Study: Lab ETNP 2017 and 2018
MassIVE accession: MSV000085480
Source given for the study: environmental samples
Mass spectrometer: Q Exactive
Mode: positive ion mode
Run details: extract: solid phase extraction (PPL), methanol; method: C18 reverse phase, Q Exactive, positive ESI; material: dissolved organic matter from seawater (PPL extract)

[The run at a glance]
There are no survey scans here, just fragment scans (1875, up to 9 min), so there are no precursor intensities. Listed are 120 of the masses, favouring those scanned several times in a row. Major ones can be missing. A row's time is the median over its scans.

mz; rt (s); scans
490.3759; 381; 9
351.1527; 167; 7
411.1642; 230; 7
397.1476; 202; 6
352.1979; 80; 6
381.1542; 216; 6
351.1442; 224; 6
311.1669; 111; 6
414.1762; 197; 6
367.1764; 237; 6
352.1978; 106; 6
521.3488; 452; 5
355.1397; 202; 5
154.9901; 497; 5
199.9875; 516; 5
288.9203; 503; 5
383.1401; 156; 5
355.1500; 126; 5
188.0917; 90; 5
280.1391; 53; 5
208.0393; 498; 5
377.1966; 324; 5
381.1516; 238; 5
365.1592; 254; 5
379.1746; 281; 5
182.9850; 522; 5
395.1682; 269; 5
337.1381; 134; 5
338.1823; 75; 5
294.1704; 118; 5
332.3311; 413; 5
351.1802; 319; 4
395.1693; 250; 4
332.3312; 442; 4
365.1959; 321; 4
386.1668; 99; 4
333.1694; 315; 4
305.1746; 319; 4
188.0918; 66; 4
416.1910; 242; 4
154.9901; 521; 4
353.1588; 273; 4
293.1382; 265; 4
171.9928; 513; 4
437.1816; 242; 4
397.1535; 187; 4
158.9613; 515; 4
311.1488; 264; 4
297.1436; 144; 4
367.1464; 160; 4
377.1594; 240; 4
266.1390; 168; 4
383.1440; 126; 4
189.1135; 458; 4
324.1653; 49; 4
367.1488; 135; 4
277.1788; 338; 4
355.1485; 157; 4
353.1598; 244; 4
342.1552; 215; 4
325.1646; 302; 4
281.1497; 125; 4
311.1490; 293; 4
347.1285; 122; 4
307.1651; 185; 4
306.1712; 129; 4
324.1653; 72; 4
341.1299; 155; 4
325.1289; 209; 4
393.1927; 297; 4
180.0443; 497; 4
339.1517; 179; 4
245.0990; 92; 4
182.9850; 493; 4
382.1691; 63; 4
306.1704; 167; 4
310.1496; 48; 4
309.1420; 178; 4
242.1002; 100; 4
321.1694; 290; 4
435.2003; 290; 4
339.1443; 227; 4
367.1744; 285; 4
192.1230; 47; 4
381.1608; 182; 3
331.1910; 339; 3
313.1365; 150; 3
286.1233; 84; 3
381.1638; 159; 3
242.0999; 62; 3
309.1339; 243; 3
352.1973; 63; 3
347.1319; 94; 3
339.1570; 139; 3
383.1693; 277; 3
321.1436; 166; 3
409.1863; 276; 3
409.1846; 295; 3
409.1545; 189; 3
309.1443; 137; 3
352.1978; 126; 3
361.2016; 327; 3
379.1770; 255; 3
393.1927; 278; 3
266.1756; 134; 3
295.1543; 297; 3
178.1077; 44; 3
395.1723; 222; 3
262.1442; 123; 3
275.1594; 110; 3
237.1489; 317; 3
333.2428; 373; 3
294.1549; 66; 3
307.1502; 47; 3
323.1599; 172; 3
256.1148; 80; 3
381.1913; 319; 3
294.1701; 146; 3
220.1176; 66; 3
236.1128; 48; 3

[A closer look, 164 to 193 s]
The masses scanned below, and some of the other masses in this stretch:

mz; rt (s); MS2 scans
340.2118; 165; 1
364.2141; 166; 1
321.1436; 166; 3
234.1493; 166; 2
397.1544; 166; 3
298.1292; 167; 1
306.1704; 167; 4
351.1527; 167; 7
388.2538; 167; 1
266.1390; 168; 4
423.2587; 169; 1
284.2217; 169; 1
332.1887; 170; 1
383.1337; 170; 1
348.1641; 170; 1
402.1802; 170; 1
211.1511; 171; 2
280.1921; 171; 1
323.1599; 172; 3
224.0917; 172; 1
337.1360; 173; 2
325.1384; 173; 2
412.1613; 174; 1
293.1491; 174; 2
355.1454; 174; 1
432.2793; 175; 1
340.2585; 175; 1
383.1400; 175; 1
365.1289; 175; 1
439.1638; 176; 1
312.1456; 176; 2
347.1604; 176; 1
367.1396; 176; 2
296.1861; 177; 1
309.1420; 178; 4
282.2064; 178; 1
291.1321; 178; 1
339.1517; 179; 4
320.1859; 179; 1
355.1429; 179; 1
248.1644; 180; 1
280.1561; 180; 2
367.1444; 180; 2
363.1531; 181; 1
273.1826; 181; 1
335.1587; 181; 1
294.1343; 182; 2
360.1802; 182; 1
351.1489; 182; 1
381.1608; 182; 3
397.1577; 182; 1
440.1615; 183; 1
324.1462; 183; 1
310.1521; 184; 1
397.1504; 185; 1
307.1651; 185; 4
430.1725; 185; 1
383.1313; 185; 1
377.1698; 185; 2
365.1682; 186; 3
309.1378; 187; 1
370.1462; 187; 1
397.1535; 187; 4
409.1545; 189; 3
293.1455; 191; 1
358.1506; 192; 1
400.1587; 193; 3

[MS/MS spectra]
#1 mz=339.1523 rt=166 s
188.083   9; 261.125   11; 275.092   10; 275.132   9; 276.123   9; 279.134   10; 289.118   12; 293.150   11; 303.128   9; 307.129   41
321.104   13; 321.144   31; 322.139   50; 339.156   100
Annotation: Formula: undetermined. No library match.

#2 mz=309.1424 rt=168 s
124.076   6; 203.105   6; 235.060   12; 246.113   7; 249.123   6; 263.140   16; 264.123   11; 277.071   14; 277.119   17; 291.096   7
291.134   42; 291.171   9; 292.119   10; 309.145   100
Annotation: Small ions: 124.076 C7H10NO+. Formula: undetermined. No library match.

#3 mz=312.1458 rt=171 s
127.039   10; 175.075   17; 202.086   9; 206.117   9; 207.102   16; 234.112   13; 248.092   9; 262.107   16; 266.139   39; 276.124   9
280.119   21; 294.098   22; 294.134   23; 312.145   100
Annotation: Ion C15H22NO6+, likely [M+H]+ of C15H21NO6; structure open.
Assigned peaks: 127.039 C6H7O3+; 175.075 C11H11O2+; 202.086 C12H12NO2+; 206.117 C12H16NO2+; 207.102 C12H15O3+; 234.112 C13H16NO3+ loss of C2H6O3; 248.092 C13H14NO4+; 262.107 C14H16NO4+; 266.139 C14H20NO4+ loss of CH2O2; 276.124 C15H18NO4+ loss of 2 H2O; 280.119 C14H18NO5+ loss of CH4O; 294.134 C15H20NO5+ loss of H2O; 312.145 C15H22NO6+ (precursor)
Structure candidates for C15H21NO6 [M+H]+, most likely first: Domoic acid, CC(=CC=CC(C)C(=O)O)C1CNC(C(=O)O)C1CC(=O)O (21%); none of these (79%)

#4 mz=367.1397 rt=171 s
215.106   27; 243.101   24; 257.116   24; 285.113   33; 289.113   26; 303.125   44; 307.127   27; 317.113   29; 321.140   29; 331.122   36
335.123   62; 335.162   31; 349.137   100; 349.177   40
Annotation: Tentative composition C18H23O8+. This scan alone may not settle the call.

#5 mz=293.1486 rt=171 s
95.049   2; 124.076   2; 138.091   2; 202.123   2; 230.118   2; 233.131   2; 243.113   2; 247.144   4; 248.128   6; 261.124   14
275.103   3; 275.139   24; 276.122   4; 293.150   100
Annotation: Ion formula C15H21N2O4+; adduct and structure open.
Assigned peaks: 95.049 C6H7O+; 124.076 C7H10NO+; 138.091 C8H12NO+; 202.123 C13H16NO+ loss of C2H5NO3; 230.118 C14H16NO2+ loss of CH5NO2; 243.113 C14H15N2O2+; 247.144 C14H19N2O2+ loss of CH2O2; 248.128 C14H18NO3+ loss of CH3NO; 261.124 C14H17N2O3+ loss of CH4O; 275.139 C15H19N2O3+ loss of H2O; 276.122 C15H18NO4+ loss of NH3; 293.150 C15H21N2O4+ (precursor)

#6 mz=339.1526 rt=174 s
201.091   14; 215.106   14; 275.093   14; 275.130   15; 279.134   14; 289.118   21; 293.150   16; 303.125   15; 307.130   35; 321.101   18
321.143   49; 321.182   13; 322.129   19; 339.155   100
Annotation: Mass differences fit H2O to 321.143. Formula: undetermined. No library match.

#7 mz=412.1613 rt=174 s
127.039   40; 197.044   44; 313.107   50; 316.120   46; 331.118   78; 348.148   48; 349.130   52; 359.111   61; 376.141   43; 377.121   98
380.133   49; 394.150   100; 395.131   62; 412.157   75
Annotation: Ion formula C19H26NO9+; adduct and structure open.
Assigned peaks: 127.039 C6H7O3+; 197.044 C9H9O5+; 313.107 C18H17O5+; 331.118 C18H19O6+; 359.111 C19H19O7+ loss of 2 H2O + NH3; 380.133 C18H22NO8+ loss of CH4O; 394.150 C19H24NO8+ loss of H2O; 412.157 C19H26NO9+ (precursor)

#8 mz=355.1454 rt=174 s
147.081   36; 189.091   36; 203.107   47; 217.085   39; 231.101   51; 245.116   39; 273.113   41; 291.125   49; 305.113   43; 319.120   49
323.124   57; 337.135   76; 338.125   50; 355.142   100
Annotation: Likely calcium adduct ion: CaC13H31O6S+. This scan alone may not settle the call.

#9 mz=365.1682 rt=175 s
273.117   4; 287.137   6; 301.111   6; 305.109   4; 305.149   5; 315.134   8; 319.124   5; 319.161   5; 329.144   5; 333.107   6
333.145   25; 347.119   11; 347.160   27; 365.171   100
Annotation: Formula: undetermined. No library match.

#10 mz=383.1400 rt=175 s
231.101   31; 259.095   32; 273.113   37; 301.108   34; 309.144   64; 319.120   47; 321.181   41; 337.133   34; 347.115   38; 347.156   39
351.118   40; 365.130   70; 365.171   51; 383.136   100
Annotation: Likely calcium adduct ion: CaC12H29N3O6S+.

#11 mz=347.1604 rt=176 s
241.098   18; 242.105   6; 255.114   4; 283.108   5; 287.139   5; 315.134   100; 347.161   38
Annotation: Ion formula C18H23N2O5+; adduct and structure open.
Assigned peaks: 241.098 C14H13N2O2+; 255.114 C15H15N2O2+ loss of C3H8O3; 283.108 C16H15N2O3+; 287.139 C16H19N2O3+ loss of C2H4O2; 315.134 C17H19N2O4+ loss of CH4O; 347.161 C18H23N2O5+ (precursor)

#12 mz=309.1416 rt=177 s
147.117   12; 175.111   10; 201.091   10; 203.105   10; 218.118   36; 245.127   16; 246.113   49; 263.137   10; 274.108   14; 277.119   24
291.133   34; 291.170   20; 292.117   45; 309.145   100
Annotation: Likely calcium adduct ion: CaC10H27N3O3S+.

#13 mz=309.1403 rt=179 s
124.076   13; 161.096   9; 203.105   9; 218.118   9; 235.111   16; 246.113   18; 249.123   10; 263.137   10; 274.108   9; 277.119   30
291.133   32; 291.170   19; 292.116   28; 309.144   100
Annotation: Small ions: 124.076 C7H10NO+. Formula: undetermined. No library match.

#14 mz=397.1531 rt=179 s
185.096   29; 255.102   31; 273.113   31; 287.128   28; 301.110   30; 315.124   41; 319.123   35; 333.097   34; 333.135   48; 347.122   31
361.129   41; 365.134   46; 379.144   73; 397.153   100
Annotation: Likely calcium adduct ion: CaC15H33O7S+.

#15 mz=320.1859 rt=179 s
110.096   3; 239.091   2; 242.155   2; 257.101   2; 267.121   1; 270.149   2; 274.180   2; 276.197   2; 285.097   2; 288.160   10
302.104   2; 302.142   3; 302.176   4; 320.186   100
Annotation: Ion formula C18H26NO4+; adduct and structure open.
Assigned peaks: 110.096 C7H12N+; 270.149 C17H20NO2+; 274.180 C17H24NO2+ loss of CH2O2; 276.197 C17H26NO2+ loss of CO2; 288.160 C17H22NO3+ loss of CH4O; 302.176 C18H24NO3+ loss of H2O; 320.186 C18H26NO4+ (precursor)

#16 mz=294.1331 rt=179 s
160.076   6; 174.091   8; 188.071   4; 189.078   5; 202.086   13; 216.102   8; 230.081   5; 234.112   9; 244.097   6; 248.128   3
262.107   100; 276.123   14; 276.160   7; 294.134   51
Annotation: Ion formula C15H20NO5+; adduct and structure open.
Assigned peaks: 160.076 C10H10NO+; 174.091 C11H12NO+; 202.086 C12H12NO2+ loss of C3H8O3; 216.102 C13H14NO2+ loss of C2H6O3; 230.081 C13H12NO3+; 234.112 C13H16NO3+ loss of C2H4O2; 244.097 C14H14NO3+; 262.107 C14H16NO4+ loss of CH4O; 276.123 C15H18NO4+ loss of H2O; 294.134 C15H20NO5+ (precursor)

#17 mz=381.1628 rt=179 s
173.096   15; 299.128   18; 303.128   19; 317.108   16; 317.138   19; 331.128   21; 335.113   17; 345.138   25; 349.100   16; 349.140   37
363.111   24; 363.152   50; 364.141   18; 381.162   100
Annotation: Mass differences fit H2O to 363.152. Formula: undetermined. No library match.

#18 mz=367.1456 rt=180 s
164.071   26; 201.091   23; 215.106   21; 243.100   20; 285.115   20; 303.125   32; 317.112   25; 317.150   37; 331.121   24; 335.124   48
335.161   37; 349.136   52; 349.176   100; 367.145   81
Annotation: Tentative composition C21H20FN2O3+. This scan alone may not settle the call.
Assigned peaks: 201.091 C13H13O2+; 215.106 C14H15O2+; 285.115 C20H15NO+•; 303.125 C20H17NO2+•; 331.121 C21H17NO3+•; 349.136 C21H18FN2O2+ loss of H2O; 367.145 C21H20FN2O3+ (precursor)

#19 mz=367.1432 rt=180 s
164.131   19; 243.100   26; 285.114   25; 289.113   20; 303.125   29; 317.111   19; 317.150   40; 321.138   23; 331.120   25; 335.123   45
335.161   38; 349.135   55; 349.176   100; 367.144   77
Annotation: Ion C21H20FN2O3+, likely [M+H]+ of C21H19FN2O3; structure open.
Assigned peaks: 289.113 C19H14FN2+ loss of C2H6O3; 331.120 C21H17NO3+•; 349.135 C21H18FN2O2+ loss of H2O; 367.144 C21H20FN2O3+ (precursor)

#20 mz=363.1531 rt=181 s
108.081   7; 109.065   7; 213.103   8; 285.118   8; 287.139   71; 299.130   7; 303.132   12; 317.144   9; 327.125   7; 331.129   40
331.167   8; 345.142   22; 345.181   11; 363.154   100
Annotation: Mass differences fit H2O to 345.142, C2H4O2 to 303.132. Small ions: 109.065 C7H9O+, 108.081 C7H10N+. Formula: undetermined. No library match.

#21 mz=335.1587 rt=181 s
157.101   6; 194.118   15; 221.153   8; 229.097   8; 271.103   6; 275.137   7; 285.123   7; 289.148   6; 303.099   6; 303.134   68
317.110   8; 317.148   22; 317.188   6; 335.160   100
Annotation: Tentative composition C17H23N2O5+.
Assigned peaks: 157.101 C12H13+; 194.118 C11H16NO2+; 221.153 C14H21O2+; 229.097 C13H13N2O2+; 285.123 C16H17N2O3+; 303.134 C16H19N2O4+ loss of CH4O; 335.160 C17H23N2O5+ (precursor)

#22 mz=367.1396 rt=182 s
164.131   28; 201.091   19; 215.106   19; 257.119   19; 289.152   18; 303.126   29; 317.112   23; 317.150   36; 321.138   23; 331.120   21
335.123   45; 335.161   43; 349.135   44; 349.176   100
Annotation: Ion formula C18H23O8+; adduct and structure open. This scan alone may not settle the call.

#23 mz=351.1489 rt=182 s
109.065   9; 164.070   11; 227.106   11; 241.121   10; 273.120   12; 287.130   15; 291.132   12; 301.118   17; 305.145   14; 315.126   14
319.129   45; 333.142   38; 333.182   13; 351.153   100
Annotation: Likely calcium adduct ion: CaC12H29N3O4S+.

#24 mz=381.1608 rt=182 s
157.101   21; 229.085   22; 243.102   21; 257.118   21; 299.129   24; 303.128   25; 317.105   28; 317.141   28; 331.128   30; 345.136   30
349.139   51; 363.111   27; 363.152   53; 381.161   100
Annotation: Likely calcium adduct ion: CaC15H33O6S+.

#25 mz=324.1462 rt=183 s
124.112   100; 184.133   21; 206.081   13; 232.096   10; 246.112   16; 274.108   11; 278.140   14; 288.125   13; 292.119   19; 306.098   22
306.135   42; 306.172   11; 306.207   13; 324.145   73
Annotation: Mass differences fit H2O to 306.135, 2 H2O to 288.125, CH2O2 to 278.140. Small ions: 124.112 C8H14N+. Formula: undetermined. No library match.

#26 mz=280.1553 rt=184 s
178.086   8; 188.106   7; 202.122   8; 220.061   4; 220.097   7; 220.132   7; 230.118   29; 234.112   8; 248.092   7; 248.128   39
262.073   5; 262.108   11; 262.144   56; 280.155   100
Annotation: Ion formula C15H22NO4+; adduct and structure open.
Assigned peaks: 178.086 C10H12NO2+; 188.106 C12H14NO+ loss of C3H8O3; 202.122 C13H16NO+ loss of C2H6O3; 220.097 C12H14NO3+ loss of C3H8O; 220.132 C13H18NO2+ loss of C2H4O2; 230.118 C14H16NO2+; 234.112 C13H16NO3+ loss of C2H6O; 248.128 C14H18NO3+ loss of CH4O; 262.144 C15H20NO3+ loss of H2O; 280.155 C15H22NO4+ (precursor)

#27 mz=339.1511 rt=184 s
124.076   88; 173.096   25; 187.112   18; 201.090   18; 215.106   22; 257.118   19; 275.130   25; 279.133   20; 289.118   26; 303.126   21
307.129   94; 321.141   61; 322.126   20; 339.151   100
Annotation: Likely calcium adduct ion: CaC11H29N3O4S+.

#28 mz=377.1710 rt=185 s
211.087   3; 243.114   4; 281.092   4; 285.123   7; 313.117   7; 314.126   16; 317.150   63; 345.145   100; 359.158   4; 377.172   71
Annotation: Ion C19H25N2O6+, likely [M+H]+ of C19H24N2O6; structure open.
Assigned peaks: 285.123 C16H17N2O3+ loss of C3H8O3; 314.126 C17H18N2O4+•; 317.150 C17H21N2O4+ loss of C2H4O2; 345.145 C18H21N2O5+ loss of CH4O; 377.172 C19H25N2O6+ (precursor)

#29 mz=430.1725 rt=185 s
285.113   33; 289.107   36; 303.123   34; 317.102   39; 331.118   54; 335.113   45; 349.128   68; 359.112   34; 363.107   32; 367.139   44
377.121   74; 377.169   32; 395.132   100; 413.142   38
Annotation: Ion formula C19H28NO10+; adduct and structure open.
Assigned peaks: 285.113 C17H17O4+; 289.107 C16H17O5+; 303.123 C17H19O5+; 317.102 C17H17O6+; 331.118 C18H19O6+; 335.113 C17H19O7+; 349.128 C18H21O7+; 359.112 C19H19O7+; 363.107 C18H19O8+; 367.139 C18H23O8+ loss of CH5NO2; 377.169 C16H27NO9+•; 395.132 C19H23O9+ loss of H2O + NH3

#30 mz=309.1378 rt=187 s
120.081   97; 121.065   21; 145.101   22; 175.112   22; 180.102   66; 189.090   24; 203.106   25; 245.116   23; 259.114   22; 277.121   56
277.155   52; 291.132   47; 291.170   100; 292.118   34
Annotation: Small ions: 145.101 C11H13+, 121.065 C8H9O+, 120.081 C8H10N+. Commonly read as 120.081 (phenylalanine immonium), though other structures fit. Formula: undetermined. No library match.

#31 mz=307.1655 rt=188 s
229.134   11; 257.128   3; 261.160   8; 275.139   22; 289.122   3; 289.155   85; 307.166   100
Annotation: Ion C16H23N2O4+, likely [M+H]+ of C16H22N2O4; structure open.
Assigned peaks: 229.134 C14H17N2O+ loss of C2H6O3; 257.128 C15H17N2O2+; 261.160 C15H21N2O2+ loss of CH2O2; 275.139 C15H19N2O3+ loss of CH4O; 289.155 C16H21N2O3+ loss of H2O; 307.166 C16H23N2O4+ (precursor)

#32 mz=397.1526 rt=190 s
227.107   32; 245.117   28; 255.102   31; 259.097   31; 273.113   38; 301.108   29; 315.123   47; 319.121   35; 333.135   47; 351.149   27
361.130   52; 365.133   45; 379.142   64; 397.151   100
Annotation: Likely calcium adduct ion: CaC15H32NO6Cl+.

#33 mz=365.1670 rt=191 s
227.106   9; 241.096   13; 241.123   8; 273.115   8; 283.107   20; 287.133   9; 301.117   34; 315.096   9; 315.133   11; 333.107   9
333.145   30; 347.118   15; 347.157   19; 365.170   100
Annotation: Reads as metal adduct ion.

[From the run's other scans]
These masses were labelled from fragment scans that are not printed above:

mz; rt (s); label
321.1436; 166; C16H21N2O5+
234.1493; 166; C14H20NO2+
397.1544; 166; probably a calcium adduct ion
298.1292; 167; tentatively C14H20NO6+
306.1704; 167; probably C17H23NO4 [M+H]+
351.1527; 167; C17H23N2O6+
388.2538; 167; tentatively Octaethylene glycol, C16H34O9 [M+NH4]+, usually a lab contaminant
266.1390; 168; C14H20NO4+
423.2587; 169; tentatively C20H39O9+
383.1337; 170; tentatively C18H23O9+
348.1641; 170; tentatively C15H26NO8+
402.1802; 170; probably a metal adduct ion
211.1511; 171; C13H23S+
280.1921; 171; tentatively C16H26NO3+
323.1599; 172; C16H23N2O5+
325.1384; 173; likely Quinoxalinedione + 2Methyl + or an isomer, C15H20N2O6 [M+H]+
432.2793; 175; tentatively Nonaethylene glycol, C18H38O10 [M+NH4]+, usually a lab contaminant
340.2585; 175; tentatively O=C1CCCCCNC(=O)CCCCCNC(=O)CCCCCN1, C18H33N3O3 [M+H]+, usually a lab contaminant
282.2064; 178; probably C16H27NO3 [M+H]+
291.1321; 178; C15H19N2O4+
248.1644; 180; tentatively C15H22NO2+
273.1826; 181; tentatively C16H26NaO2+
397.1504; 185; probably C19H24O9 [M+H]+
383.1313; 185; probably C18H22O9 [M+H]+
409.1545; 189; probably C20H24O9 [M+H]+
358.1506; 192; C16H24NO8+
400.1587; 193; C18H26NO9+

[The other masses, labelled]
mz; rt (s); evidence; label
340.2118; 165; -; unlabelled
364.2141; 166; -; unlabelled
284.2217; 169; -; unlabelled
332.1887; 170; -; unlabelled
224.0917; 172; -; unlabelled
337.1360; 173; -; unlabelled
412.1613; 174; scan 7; C19H26NO9+
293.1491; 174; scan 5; C15H21N2O4+
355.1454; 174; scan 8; probably a calcium adduct ion
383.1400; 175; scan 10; probably a calcium adduct ion
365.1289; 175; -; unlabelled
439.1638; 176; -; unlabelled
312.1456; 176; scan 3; probably C15H21NO6 [M+H]+
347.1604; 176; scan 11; C18H23N2O5+
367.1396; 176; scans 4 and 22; tentatively C18H23O8+
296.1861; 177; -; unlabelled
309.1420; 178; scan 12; probably a calcium adduct ion
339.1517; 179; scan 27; probably a calcium adduct ion
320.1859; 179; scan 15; C18H26NO4+
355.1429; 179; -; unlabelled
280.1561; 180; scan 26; C15H22NO4+
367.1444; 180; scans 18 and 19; probably C21H19FN2O3 [M+H]+
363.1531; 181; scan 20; unlabelled
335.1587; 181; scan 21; tentatively C17H23N2O5+
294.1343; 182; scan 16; C15H20NO5+
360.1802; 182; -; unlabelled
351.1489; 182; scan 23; probably a calcium adduct ion
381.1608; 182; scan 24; probably a calcium adduct ion
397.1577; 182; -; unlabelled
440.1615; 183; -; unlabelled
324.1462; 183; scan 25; unlabelled
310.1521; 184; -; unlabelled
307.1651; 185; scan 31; probably C16H22N2O4 [M+H]+
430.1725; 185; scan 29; C19H28NO10+
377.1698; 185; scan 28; probably C19H24N2O6 [M+H]+
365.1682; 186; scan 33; probably a metal adduct ion
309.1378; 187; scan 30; unlabelled
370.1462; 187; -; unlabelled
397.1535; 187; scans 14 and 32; probably a calcium adduct ion
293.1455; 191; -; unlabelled